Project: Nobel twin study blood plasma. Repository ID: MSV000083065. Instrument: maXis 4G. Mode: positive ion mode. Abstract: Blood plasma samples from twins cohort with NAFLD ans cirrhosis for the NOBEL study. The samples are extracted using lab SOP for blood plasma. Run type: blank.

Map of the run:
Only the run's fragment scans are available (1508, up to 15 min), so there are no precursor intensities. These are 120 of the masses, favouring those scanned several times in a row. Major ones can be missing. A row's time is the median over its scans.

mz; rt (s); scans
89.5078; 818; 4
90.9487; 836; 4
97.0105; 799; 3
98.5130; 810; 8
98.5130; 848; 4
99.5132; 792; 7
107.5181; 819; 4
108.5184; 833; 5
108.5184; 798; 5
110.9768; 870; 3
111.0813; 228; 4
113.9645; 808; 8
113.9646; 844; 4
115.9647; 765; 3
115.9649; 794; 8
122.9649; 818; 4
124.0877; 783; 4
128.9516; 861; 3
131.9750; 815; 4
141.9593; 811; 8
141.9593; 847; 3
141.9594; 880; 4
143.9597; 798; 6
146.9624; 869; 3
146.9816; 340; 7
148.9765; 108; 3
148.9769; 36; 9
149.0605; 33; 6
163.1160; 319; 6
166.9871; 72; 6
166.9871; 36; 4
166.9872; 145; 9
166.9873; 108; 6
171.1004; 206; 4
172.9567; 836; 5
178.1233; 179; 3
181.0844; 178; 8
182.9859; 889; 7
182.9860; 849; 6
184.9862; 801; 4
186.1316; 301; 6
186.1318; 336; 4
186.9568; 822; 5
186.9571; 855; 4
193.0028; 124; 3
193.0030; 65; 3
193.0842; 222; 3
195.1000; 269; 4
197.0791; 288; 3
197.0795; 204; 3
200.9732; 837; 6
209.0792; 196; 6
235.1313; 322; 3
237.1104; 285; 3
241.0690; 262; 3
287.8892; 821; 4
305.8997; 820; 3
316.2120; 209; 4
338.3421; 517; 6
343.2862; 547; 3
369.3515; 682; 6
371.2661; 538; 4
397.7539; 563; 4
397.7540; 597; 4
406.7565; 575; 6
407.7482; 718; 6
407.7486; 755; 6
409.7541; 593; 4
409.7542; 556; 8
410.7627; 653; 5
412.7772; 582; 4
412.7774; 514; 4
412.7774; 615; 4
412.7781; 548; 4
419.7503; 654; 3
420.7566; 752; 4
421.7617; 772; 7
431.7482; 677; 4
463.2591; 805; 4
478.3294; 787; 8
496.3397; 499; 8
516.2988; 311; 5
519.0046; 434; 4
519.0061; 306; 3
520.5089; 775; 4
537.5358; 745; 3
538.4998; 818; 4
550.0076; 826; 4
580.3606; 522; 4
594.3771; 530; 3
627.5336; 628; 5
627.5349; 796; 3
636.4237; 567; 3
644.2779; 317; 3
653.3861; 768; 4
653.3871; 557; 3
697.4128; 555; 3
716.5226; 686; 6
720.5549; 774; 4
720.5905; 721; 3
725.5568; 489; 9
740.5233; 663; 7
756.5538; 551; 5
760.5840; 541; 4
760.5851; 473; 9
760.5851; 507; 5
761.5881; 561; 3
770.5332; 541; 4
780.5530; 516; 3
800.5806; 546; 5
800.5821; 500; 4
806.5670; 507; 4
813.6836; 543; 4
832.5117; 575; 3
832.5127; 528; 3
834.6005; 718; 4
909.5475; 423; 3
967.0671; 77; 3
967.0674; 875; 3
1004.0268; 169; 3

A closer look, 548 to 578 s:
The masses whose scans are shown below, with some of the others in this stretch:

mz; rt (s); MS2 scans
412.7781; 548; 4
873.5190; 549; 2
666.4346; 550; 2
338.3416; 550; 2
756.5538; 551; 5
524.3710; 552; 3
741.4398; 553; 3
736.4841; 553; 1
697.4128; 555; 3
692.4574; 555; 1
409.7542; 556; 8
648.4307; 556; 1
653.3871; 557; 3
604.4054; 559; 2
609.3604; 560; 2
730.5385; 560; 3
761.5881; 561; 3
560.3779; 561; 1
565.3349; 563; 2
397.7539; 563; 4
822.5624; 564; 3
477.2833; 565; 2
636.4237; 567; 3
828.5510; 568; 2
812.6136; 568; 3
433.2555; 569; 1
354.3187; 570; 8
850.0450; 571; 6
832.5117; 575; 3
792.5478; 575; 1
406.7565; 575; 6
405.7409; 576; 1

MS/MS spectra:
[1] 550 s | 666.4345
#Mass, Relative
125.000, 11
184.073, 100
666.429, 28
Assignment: Best ion formula, uncertain: C33H65NO10P+. A better scan would help confirm this.
Fragment ions:
- 125.000 C2H6O4P+
- 184.073 C5H15NO4P+
- 666.429 C33H65NO10P+ (precursor)

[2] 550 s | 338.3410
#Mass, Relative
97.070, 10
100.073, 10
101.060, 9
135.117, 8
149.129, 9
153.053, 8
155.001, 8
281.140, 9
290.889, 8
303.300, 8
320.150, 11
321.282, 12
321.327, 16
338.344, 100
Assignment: The ion is C22H44NO+. A better scan would help confirm this.

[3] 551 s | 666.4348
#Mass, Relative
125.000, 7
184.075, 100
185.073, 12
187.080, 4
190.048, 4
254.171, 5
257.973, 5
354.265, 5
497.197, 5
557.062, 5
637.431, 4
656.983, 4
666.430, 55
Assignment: C33H65NO10P+; most likely C33H64NO10P as [M+H]+. No structure assigned.
Fragment ions:
- 125.000 C2H6O4P+
- 184.075 C12H10NO+
- 190.048 C3H13NO6P+
- 354.265 C20H36NO4+
- 666.430 C33H65NO10P+ (precursor)

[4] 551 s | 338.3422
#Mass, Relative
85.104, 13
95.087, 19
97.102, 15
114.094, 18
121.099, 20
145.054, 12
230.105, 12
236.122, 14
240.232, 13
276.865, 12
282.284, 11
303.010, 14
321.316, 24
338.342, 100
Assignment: The ion is C22H44NO+.

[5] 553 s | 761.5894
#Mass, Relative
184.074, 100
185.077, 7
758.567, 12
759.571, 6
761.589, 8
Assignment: Likely the lipid PC 34:1 (C42H82NO8P, [M+H]+). The selected precursor is its M+1 isotope peak.

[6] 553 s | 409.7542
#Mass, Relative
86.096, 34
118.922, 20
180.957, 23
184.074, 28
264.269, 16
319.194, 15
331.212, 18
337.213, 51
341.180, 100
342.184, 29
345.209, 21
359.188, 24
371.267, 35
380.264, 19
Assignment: Unassigned.

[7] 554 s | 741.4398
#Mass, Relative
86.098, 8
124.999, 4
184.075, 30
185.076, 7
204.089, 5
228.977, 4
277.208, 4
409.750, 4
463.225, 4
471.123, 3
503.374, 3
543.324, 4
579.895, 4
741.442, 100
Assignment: Unknown.

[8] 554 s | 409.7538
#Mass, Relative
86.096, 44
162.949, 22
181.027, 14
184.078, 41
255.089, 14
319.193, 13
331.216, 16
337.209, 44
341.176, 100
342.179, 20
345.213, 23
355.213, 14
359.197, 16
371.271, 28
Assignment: No confident match or formula.

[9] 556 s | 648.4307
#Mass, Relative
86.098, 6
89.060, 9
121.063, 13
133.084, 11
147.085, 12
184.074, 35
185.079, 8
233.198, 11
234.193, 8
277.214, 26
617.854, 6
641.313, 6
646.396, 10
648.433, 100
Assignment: Not annotated.

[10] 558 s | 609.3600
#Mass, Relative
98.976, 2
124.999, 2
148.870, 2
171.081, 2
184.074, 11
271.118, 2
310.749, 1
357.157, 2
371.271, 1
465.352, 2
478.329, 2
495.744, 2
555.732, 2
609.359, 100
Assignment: No annotation.

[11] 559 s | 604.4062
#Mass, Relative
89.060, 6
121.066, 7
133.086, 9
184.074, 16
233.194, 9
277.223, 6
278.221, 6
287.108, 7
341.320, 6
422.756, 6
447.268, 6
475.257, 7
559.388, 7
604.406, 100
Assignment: Unassigned.

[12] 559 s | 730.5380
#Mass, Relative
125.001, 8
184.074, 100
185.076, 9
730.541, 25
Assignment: The ion is C40H77NO8P+. Class: Glycerophospholipids.
Fragment ions:
- 184.074 C5H15NO4P+
- 730.541 C40H77NO8P+ (precursor)

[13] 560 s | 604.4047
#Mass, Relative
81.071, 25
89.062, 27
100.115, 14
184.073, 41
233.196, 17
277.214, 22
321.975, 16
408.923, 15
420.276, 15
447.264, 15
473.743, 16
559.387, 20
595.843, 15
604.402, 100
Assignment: Unassigned.

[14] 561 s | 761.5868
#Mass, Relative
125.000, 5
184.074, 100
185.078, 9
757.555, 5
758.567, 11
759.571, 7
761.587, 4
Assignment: Likely the lipid PC 34:1 (C42H82NO8P, [M+H]+). The selected precursor is its M+1 isotope peak.

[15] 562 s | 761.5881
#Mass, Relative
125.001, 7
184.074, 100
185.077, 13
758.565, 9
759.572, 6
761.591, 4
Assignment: Likely the lipid PC 34:1 (C42H82NO8P, [M+H]+). The selected precursor is its M+1 isotope peak.

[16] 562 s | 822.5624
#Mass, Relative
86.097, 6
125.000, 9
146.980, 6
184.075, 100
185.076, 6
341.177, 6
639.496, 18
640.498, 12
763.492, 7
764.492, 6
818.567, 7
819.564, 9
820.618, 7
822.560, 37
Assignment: Best ion formula, uncertain: C44H82NNaO9P+. Another ion of the same compound would help confirm this.
Fragment ions:
- 86.097 C5H12N+
- 184.075 C12H10NO+
- 763.492 C41H73NaO9P+ (loss of C3H9N)
- 822.560 C44H82NNaO9P+ (precursor)

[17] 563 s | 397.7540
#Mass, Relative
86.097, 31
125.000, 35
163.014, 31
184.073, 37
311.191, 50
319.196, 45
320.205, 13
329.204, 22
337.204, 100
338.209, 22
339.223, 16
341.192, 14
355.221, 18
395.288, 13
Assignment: Unknown.

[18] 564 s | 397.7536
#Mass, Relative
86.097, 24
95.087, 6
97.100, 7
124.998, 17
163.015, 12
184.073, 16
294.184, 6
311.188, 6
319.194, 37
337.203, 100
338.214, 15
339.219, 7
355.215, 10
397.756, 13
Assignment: Unassigned.

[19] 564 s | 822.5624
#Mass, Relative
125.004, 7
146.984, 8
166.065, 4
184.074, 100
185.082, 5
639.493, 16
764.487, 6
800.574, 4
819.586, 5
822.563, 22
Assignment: C46H81NO9P+; most likely C46H80NO9P as [M+H]+. No structure assigned. Class: Glycerophospholipids.
Fragment ions:
- 146.984 C4H4O4P+
- 166.065 C12H8N+
- 184.074 C5H15NO4P+
- 764.487 C42H71NO9P+ (loss of C4H10)
- 822.563 C46H81NO9P+ (precursor)

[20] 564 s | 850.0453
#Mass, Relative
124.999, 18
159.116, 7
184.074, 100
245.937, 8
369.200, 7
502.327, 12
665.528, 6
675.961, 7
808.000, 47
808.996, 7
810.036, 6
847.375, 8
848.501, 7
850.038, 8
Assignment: Losses from the precursor: C3H6 to 808.000.

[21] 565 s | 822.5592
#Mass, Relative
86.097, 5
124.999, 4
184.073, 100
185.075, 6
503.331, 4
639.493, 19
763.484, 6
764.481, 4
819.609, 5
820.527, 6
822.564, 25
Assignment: Tentatively the lipid PC 38:6;O (C46H80NO9P, [M+H]+). A better scan would help confirm this.
Fragment ions:
- 86.097 C5H12N+
- 124.999 C2H6O4P+
- 184.073 C5H15NO4P+
- 822.564 C46H81NO9P+ (precursor)

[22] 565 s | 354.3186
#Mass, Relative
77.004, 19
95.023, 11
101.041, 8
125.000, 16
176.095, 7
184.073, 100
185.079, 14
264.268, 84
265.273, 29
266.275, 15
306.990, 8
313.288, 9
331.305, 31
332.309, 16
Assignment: Not annotated.

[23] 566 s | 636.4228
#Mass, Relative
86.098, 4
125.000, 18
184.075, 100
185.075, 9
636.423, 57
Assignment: The ion is C32H63NO9P+. Class: Glycerophospholipids.
Fragment ions:
- 125.000 C2H6O4P+
- 184.075 C12H10NO+
- 636.423 C32H63NO9P+ (precursor)

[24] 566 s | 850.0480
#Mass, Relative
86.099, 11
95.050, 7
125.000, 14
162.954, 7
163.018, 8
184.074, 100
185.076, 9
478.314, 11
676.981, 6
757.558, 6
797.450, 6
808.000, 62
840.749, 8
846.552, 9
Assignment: Losses from the precursor: C3H6 to 808.000.

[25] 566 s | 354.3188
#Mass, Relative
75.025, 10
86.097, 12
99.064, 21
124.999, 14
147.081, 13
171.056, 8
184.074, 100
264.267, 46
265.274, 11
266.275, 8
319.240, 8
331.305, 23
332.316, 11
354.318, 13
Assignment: No confident match or formula.

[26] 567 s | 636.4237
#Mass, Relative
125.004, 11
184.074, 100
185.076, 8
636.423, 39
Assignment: Best ion formula, uncertain: C32H63NO9P+. A better scan would help confirm this.
Fragment ions:
- 184.074 C5H15NO4P+
- 636.423 C32H63NO9P+ (precursor)

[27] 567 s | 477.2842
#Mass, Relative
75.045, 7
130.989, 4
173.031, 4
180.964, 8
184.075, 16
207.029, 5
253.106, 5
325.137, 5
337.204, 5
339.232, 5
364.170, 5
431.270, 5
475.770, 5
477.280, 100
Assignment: Not annotated.

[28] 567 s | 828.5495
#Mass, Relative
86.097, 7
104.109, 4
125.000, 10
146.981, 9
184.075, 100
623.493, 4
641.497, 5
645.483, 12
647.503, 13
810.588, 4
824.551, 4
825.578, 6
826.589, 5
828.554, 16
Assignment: The ion is C46H80NNaO8P+. Class: Glycerophospholipids. A better scan would help confirm this.
Fragment ions:
- 86.097 C5H12N+
- 146.981 C2H5NaO4P+
- 184.075 C12H10NO+
- 828.554 C46H80NNaO8P+ (precursor)

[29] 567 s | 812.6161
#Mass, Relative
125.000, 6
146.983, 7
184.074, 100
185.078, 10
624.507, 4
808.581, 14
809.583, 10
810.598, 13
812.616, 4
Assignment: C46H87NO8P+; most likely C46H86NO8P as [M+H]+. No structure assigned. Class: Glycerophospholipids.
Fragment ions:
- 125.000 C2H6O4P+
- 184.074 C5H15NO4P+
- 812.616 C46H87NO8P+ (precursor)

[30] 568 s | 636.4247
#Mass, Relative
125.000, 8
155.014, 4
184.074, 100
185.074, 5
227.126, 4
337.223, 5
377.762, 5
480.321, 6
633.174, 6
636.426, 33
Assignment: Best ion formula, uncertain: C32H63NO9P+. Class: Glycerophospholipids.
Fragment ions:
- 125.000 C2H6O4P+
- 184.074 C5H15NO4P+
- 636.426 C32H63NO9P+ (precursor)

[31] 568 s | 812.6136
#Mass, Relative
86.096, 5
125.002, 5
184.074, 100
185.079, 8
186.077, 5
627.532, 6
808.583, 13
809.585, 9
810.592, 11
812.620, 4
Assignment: C46H87NO8P+; most likely C46H86NO8P as [M+H]+. No structure assigned. Class: Glycerophospholipids.
Fragment ions:
- 86.096 C5H12N+
- 184.074 C5H15NO4P+
- 627.532 C41H71O4+
- 812.620 C46H87NO8P+ (precursor)

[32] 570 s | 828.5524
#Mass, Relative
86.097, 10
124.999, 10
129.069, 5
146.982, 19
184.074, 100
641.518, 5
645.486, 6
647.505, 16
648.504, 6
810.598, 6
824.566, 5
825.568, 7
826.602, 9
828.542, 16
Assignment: Best ion formula, uncertain: C48H79NO8P+. Class: Glycerophospholipids.
Fragment ions:
- 86.097 C5H12N+
- 124.999 C2H6O4P+
- 129.069 C10H9+
- 184.074 C5H15NO4P+
- 647.505 C43H67O4+ (loss of C5H12NO4P)

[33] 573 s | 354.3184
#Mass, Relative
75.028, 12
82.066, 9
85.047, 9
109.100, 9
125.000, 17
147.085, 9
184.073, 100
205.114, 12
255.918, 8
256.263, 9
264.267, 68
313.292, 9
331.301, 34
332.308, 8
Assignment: Not annotated.

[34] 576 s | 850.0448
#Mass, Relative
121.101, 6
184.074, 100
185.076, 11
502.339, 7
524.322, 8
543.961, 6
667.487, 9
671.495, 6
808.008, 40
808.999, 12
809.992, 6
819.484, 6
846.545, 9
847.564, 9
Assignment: Not annotated.

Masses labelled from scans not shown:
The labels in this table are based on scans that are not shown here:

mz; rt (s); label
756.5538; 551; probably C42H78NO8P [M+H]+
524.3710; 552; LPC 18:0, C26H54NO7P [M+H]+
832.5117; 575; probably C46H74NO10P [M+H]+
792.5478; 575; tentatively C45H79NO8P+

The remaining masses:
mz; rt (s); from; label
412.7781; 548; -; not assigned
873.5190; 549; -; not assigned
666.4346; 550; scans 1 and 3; probably C33H64NO10P [M+H]+
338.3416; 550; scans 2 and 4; probably C22H44NO+
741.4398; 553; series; likely a PEG-type polymer or detergent, one of a series 44.026 Da apart in neutral mass
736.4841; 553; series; likely a PEG-type polymer or detergent, one of a series 44.026 Da apart in neutral mass
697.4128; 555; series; likely a PEG-type polymer or detergent, one of a series 44.026 Da apart in neutral mass
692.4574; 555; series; likely a PEG-type polymer or detergent, one of a series 44.026 Da apart in neutral mass
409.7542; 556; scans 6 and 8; not assigned
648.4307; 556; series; likely a PEG-type polymer or detergent, one of a series 44.026 Da apart in neutral mass
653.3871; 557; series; likely a PEG-type polymer or detergent, one of a series 44.026 Da apart in neutral mass
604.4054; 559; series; likely a PEG-type polymer or detergent, one of a series 44.026 Da apart in neutral mass
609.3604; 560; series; likely a PEG-type polymer or detergent, one of a series 44.026 Da apart in neutral mass
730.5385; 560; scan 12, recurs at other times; C40H77NO8P+ (perhaps background, or a peak's tail)
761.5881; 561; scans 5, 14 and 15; perhaps an isotope peak of C42H83NO8P+
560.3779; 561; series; likely a PEG-type polymer or detergent, one of a series 44.026 Da apart in neutral mass
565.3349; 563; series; likely a PEG-type polymer or detergent, one of a series 44.026 Da apart in neutral mass
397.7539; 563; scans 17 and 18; not assigned
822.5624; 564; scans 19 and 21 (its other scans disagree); tentatively PC 38:6;O, C46H80NO9P [M+H]+
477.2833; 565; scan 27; not assigned
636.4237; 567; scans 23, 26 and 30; C32H63NO9P+
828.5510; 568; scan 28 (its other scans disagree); probably C46H80NNaO8P+
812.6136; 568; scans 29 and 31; probably C46H86NO8P [M+H]+
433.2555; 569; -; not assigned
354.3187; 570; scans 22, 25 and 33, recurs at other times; not assigned (perhaps background, or a peak's tail)
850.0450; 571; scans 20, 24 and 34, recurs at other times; not assigned (perhaps background, or a peak's tail)
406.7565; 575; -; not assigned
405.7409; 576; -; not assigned